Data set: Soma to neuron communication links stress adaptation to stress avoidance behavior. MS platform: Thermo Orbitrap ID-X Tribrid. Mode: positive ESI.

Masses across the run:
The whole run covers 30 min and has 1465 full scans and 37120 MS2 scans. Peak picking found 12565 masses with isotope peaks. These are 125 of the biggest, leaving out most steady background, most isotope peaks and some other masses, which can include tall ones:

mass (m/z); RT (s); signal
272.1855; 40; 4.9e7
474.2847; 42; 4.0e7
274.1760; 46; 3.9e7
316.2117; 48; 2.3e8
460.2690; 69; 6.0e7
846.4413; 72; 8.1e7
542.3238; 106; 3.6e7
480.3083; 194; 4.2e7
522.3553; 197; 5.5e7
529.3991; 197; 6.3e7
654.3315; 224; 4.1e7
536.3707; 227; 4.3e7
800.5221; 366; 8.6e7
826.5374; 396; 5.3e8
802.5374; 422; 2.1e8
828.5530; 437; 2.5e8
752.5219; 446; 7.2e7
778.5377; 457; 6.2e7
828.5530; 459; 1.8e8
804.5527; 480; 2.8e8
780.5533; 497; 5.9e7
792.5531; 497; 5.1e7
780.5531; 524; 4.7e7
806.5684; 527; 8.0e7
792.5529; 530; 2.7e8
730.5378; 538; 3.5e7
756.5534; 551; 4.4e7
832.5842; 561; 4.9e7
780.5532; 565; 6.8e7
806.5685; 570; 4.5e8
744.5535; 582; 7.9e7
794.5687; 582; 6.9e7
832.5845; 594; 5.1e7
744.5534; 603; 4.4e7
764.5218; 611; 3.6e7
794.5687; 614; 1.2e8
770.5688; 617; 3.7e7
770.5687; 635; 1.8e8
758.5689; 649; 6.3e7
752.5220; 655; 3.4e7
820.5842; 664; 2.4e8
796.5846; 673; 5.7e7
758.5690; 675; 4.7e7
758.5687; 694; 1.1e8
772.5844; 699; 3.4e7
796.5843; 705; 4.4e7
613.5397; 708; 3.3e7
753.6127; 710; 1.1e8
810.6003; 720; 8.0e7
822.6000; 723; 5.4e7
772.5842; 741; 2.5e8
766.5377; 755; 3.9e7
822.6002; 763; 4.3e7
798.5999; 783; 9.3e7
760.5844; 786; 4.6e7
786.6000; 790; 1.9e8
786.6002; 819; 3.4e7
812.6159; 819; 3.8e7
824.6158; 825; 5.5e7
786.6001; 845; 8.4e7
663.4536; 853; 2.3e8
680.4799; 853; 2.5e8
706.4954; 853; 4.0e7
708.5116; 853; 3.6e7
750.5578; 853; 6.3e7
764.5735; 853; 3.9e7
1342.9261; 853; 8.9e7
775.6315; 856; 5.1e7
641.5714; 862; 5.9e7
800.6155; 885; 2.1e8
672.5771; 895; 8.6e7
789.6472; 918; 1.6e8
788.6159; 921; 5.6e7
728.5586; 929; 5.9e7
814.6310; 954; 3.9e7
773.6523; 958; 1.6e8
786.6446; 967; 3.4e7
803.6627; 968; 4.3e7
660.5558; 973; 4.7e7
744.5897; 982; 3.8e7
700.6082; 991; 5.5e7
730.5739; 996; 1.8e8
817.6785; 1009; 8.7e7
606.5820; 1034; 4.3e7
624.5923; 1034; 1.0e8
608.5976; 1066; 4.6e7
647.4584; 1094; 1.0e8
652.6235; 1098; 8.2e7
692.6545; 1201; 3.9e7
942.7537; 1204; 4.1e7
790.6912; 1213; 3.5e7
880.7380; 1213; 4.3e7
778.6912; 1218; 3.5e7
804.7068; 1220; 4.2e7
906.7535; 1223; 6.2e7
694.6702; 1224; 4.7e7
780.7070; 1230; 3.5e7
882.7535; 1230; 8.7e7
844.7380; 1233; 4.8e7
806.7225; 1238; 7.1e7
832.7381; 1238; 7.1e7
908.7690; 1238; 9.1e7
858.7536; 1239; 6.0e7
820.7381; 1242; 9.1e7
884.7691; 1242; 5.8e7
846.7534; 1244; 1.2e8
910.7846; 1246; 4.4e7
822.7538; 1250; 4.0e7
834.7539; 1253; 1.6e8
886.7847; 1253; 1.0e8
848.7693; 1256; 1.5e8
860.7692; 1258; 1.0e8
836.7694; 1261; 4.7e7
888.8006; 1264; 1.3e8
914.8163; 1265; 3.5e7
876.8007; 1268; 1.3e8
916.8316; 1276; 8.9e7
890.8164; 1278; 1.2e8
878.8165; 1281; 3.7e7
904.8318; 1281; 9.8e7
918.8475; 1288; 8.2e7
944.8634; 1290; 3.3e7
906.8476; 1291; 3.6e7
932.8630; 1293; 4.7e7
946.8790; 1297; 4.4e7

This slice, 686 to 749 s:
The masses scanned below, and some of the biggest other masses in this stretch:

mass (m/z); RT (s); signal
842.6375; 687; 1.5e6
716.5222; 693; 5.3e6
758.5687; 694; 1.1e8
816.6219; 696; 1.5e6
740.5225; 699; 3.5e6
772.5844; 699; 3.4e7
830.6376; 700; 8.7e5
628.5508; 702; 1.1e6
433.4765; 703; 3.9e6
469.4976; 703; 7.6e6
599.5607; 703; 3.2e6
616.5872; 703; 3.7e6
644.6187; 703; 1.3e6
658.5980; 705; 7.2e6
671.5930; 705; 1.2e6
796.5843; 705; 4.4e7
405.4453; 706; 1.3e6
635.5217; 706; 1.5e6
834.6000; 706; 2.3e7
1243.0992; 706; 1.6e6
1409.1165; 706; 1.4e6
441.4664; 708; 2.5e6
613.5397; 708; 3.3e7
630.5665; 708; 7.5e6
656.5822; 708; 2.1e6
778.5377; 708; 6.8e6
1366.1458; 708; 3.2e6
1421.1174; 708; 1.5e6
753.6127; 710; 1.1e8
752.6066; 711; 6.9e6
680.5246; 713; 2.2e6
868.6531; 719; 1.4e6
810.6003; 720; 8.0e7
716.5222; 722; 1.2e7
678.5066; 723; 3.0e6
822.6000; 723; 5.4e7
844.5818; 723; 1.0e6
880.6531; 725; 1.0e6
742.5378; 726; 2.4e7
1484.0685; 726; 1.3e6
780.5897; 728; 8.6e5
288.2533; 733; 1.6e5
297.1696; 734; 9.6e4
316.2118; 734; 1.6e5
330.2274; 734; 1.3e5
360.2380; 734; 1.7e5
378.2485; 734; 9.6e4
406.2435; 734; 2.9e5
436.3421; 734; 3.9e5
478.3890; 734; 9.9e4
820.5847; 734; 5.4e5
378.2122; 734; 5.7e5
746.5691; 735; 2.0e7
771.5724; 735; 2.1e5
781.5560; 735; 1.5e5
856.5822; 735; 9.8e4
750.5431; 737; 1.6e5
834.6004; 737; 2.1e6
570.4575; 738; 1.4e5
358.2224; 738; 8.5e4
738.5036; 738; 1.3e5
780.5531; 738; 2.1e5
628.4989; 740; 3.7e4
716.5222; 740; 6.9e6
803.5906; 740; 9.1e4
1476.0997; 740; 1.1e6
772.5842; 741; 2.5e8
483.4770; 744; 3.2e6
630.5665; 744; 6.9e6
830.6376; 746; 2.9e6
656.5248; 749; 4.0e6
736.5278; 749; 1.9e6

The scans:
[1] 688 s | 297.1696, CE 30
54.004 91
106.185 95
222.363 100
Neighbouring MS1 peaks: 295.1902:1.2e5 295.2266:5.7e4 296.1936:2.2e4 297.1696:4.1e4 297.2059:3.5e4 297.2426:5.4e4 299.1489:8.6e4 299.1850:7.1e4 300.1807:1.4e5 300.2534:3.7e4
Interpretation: Best ion formula, uncertain: C16H25O5+. This ion alone may not settle the call. Much of the strong signal is not assigned to this ion. The spectrum may be mixed.

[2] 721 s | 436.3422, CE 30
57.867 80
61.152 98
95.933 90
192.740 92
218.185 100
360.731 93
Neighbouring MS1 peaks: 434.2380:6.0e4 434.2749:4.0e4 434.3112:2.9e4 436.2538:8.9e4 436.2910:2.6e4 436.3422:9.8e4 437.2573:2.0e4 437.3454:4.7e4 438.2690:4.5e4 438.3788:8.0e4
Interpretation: Best ion formula, uncertain: C26H46NO4+. Much of the strong signal is not assigned to this ion. The spectrum may be mixed.

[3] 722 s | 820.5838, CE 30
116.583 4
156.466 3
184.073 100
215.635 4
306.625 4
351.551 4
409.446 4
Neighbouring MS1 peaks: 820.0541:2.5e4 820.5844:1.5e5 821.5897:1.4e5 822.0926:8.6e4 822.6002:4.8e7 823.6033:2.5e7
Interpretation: Best ion formula, uncertain: C47H83NO8P+.
Peak assignments: 184.073 C5H15NO4P+

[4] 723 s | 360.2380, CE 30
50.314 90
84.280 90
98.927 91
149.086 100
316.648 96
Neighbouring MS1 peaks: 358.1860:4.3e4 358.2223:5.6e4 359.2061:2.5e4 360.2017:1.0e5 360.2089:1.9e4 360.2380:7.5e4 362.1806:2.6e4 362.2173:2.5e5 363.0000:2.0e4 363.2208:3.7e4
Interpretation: Best ion formula, uncertain: C18H34NO6+. This ion alone may not settle the call. Much of the strong signal is not assigned to this ion. The spectrum may be mixed.

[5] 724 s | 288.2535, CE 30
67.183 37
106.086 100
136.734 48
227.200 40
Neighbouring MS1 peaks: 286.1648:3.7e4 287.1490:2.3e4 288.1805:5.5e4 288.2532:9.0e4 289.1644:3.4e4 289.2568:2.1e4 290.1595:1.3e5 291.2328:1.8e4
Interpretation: Likely Lauryl diethanolamide, CCCCCCCCCCCC(=O)N(CCO)CCO or a close isomer (C16H33NO3, [M+H]+). Class: Fatty Acyls.
Peak assignments: 227.200 C14H27O2+; 106.086 C4H12NO2+
Structure candidates for C16H33NO3 [M+H]+, most likely first: Lauryl diethanolamide, CCCCCCCCCCCC(=O)N(CCO)CCO: 43%; other: 57%

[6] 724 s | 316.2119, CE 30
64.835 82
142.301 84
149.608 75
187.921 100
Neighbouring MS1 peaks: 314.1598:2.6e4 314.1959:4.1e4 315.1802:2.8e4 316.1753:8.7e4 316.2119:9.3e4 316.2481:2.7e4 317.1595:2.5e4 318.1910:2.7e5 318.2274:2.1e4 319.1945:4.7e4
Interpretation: Best ion formula, uncertain: C16H30NO5+. This scan alone may not settle the call. Much of the strong signal is not assigned to this ion. The spectrum may be mixed.

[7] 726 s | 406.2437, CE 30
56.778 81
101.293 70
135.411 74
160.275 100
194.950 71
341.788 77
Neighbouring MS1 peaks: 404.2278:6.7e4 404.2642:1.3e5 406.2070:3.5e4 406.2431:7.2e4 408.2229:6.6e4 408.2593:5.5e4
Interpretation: Best ion formula, uncertain: C19H36NO8+. This scan alone may not settle the call. Much of the strong signal is not assigned to this ion.

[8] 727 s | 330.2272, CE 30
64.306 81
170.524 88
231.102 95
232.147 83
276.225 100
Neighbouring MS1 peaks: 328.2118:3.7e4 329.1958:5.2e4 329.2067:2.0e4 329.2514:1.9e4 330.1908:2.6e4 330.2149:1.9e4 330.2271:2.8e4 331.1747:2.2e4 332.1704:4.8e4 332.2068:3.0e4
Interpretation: Best ion formula, uncertain: C17H32NO5+. Much of the strong signal is not assigned to this ion. The spectrum may be mixed.

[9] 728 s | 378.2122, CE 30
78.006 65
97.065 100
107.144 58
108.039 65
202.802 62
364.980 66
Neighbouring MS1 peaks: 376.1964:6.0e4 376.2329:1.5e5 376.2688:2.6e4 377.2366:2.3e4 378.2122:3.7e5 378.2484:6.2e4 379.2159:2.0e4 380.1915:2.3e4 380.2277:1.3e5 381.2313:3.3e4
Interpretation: Best ion formula, uncertain: C17H32NO8+. This scan alone may not settle the call. Much of the strong signal is not assigned to this ion.

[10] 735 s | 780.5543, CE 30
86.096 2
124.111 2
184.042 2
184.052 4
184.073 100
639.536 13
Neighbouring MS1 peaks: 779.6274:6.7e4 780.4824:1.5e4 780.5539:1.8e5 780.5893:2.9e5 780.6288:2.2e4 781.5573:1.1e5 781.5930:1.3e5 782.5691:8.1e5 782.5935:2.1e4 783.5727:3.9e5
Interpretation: The ion is C44H79NO8P+. Class: Glycerophospholipids.
Peak assignments: 184.073 C5H15NO4P+

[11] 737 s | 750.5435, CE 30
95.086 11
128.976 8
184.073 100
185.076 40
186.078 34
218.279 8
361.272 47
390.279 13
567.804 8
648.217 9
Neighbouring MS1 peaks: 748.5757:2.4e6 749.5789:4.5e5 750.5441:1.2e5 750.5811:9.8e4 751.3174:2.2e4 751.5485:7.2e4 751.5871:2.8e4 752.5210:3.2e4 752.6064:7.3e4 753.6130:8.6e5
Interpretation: The ion is C43H77NO7P+. Class: Glycerophospholipids.
Peak assignments: 390.279 C27H36NO+; 184.073 C5H15NO4P+; 95.086 C7H11+

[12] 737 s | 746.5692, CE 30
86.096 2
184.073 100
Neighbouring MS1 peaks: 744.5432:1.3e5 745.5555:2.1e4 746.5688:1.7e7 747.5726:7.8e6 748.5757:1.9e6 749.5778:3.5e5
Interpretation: C41H81NO8P+; most likely C41H80NO8P as [M+H]+. No structure assigned. Class: Glycerophospholipids.
Peak assignments: 184.073 C5H15NO4P+

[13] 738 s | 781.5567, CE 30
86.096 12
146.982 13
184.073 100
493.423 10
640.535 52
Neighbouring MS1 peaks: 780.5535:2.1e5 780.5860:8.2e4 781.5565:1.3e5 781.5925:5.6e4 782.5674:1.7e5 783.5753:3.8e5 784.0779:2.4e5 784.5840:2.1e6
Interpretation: The ion is C44H79NO8P+. Class: Glycerophospholipids. What was isolated is the M+1 isotope of that ion.

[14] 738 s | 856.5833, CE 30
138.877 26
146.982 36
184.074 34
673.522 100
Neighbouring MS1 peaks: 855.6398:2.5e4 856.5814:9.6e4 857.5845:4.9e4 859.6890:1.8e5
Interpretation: The ion is C48H84NNaO8P+. This ion alone may not settle the call.

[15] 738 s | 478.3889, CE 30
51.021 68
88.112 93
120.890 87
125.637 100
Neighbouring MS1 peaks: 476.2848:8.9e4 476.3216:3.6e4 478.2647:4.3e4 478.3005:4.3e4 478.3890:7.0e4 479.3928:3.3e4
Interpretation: Best ion formula, uncertain: C29H52NO4+. Much of the strong signal is not assigned to this ion. The spectrum may be mixed.

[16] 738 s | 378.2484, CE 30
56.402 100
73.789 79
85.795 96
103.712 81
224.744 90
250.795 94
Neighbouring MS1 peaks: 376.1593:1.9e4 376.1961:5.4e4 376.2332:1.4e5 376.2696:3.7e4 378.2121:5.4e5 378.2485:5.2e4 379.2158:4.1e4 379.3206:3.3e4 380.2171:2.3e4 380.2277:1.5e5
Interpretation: Best ion formula, uncertain: C18H36NO7+. This scan alone may not settle the call. Much of the strong signal is not assigned to this ion. The spectrum may be mixed.

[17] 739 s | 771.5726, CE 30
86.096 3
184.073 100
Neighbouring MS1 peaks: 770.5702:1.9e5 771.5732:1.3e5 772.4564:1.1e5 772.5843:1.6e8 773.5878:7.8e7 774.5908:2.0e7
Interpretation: Tentatively PE-NMe2(18:2(9Z,12Z)/18:1(9Z)), CCCCCC=CCC=CCCCCCCCC(=O)OCC(COP(=O)(O)OCCN(C)C)OC(=O)CCCCCCCC=CCCCCCCCC or a related isomer (C43H80NO8P, [M+H]+). What was isolated is the M+1 isotope of that ion. The spectrum may be mixed.

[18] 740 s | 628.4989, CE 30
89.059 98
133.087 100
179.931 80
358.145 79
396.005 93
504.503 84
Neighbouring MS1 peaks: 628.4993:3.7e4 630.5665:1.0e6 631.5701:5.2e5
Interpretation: C32H70NO10+; most likely C32H66O10 as [M+NH4]+. No structure assigned.

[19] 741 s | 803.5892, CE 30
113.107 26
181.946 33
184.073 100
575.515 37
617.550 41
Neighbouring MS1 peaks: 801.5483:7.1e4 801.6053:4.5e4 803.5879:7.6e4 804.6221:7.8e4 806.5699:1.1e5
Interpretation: Best ion formula, uncertain: C43H84N2O9P+.
Peak assignments: 617.550 C40H73O4+; 184.073 C5H15NO4P+; 113.107 C6H13N2+

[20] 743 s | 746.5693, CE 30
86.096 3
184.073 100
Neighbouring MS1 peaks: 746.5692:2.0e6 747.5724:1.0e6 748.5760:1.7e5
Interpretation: C41H81NO8P+; most likely C41H80NO8P as [M+H]+. No structure assigned.
Peak assignments: 184.073 C5H15NO4P+

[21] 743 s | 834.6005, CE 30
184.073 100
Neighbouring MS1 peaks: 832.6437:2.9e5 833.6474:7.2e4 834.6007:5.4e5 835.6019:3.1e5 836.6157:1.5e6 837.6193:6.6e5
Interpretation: Lipid: PC 40:6 (C48H84NO8P, [M+H]+). Only the total of carbons and double bonds is known.
Peak assignments: 184.073 C5H15NO4P+

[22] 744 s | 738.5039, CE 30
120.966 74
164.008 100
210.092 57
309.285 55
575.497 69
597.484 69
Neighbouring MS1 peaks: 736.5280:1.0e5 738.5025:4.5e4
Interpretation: C39H74NNaO8P+; most likely C39H74NO8P as [M+Na]+. No structure assigned.

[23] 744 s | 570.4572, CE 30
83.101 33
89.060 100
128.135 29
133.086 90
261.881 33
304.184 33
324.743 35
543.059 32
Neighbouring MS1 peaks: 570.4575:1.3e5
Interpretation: Best ion formula, uncertain: C29H64NO9+.

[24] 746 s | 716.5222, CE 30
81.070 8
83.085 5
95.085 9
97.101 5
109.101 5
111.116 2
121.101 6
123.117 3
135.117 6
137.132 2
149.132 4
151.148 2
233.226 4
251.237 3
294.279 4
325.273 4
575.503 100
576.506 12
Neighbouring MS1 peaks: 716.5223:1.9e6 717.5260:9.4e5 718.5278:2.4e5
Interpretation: Comes out with scan 22, and together they fit one molecule, C39H74NO8P, as [M+Na]+ there and [M+H]+ here. Lipid: PE 34:2 (C39H74NO8P, [M+H]+).
Peak assignments: 575.503 C37H67O4+; 325.273 C20H37O3+; 135.117 C10H15+; 121.101 C9H13+; 109.101 C8H13+; 97.101 C7H13+; 95.085 C7H11+; 83.085 C6H11+; 81.070 C6H9+

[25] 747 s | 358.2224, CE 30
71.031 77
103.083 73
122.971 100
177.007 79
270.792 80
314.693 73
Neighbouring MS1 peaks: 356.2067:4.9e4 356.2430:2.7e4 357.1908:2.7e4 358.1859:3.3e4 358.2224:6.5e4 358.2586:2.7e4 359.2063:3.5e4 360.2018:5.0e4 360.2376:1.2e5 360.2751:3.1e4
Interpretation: Best ion formula, uncertain: C18H32NO6+. This ion alone may not settle the call. Much of the strong signal is not assigned to this ion.

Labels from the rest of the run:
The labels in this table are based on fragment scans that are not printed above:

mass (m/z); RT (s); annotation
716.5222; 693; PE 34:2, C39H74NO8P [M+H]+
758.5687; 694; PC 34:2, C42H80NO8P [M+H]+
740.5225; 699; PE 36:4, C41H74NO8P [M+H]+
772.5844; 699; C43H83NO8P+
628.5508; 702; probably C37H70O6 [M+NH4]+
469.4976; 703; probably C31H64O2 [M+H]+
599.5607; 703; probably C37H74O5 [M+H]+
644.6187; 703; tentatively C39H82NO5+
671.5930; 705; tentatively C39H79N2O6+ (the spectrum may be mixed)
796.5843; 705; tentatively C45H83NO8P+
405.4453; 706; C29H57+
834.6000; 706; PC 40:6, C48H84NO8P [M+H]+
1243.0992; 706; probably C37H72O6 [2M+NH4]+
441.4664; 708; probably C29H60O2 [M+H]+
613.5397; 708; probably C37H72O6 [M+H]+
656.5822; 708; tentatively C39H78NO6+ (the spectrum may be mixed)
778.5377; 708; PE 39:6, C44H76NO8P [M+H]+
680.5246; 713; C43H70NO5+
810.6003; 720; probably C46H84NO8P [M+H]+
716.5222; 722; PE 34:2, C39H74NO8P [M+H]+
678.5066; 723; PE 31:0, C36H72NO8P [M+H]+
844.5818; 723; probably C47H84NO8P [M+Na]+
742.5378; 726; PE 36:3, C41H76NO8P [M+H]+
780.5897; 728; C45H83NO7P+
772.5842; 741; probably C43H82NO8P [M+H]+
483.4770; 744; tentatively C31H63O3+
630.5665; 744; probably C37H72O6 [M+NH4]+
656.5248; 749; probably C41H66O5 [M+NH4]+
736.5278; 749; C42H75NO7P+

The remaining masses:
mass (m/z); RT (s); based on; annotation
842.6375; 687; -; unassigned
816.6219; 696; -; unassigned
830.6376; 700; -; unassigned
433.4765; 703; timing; probably [M+H-2H2O]+ of the molecule that gives 469.4976 (C31H64O2)
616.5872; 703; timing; probably [M+NH4]+ of the molecule that gives 599.5607 (C37H74O5)
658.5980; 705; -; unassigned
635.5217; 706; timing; probably [M+Na]+ of the molecule that gives 613.5397 (C37H72O6)
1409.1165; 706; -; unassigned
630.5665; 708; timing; probably [M+NH4]+ of the molecule that gives 613.5397 (C37H72O6)
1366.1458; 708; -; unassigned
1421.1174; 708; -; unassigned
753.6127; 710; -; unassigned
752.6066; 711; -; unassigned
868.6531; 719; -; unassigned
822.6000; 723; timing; probably [M+H]+ of the molecule that gives 844.5818 (C47H84NO8P)
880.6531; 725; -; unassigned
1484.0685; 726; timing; probably [2M+H]+ of the molecule that gives 742.5378 (PE 36:3)
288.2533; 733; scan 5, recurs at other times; likely Lauryl diethanolamide or an isomer, C16H33NO3 [M+H]+, usually a lab contaminant (perhaps background, or a peak's tail)
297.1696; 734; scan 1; tentatively C16H25O5+ (the spectrum may be mixed)
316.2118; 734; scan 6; tentatively C16H30NO5+ (the spectrum may be mixed)
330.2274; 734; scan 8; tentatively C17H32NO5+ (the spectrum may be mixed)
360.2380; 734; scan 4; tentatively C18H34NO6+ (the spectrum may be mixed)
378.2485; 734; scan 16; tentatively C18H36NO7+ (the spectrum may be mixed)
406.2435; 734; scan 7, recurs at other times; tentatively C19H36NO8+ (the spectrum may be mixed) (perhaps background, or a peak's tail)
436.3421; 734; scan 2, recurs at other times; tentatively C26H46NO4+ (the spectrum may be mixed) (perhaps background, or a peak's tail)
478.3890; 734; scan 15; tentatively C29H52NO4+ (the spectrum may be mixed)
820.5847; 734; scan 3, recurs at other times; tentatively C47H83NO8P+ (perhaps background, or a peak's tail)
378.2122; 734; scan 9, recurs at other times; tentatively C17H32NO8+ (the spectrum may be mixed) (perhaps background, or a peak's tail)
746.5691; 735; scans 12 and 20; probably C41H80NO8P [M+H]+
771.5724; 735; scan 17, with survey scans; probably an isotope peak of 770.5692
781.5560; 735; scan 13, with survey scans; probably an isotope peak of 780.5531
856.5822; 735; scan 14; probably C48H84NNaO8P+
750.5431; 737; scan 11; C43H77NO7P+
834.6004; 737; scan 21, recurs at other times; PC 40:6, C48H84NO8P [M+H]+ (perhaps background, or a peak's tail)
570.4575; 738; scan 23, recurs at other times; tentatively C29H64NO9+ (perhaps background, or a peak's tail)
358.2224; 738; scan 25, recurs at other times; tentatively C18H32NO6+ (the spectrum may be mixed) (perhaps background, or a peak's tail)
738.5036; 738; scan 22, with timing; probably [M+Na]+ of the molecule that gives 716.5222 (PE 34:2)
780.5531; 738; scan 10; C44H79NO8P+
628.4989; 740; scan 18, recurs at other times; probably C32H66O10 [M+NH4]+ (perhaps background, or a peak's tail)
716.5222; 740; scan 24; PE 34:2, C39H74NO8P [M+H]+
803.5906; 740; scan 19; tentatively C43H84N2O9P+
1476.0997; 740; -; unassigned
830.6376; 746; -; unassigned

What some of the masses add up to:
- At 703 s, 2 masses probably come from one molecule, C31H64O2: 469.4976 [M+H]+ and 433.4765 [M+H-2H2O]+.
- At 703 s, 2 masses probably come from one molecule, C37H74O5: 599.5607 [M+H]+ and 616.5872 [M+NH4]+.
- At 708 s, 3 masses probably come from one molecule, C37H72O6: 613.5397 [M+H]+, 635.5217 [M+Na]+ and 630.5665 [M+NH4]+.
- At 723 s, 2 masses probably come from one molecule, C47H84NO8P: 844.5818 [M+Na]+ and 822.6000 [M+H]+.
- At 726 s, 2 masses probably come from one molecule, PE 36:3 (C41H76NO8P): 742.5378 [M+H]+ and 1484.0685 [2M+H]+.
- At 740 s, 2 masses probably come from one molecule, PE 34:2 (C39H74NO8P): 716.5222 [M+H]+ and 738.5036 [M+Na]+.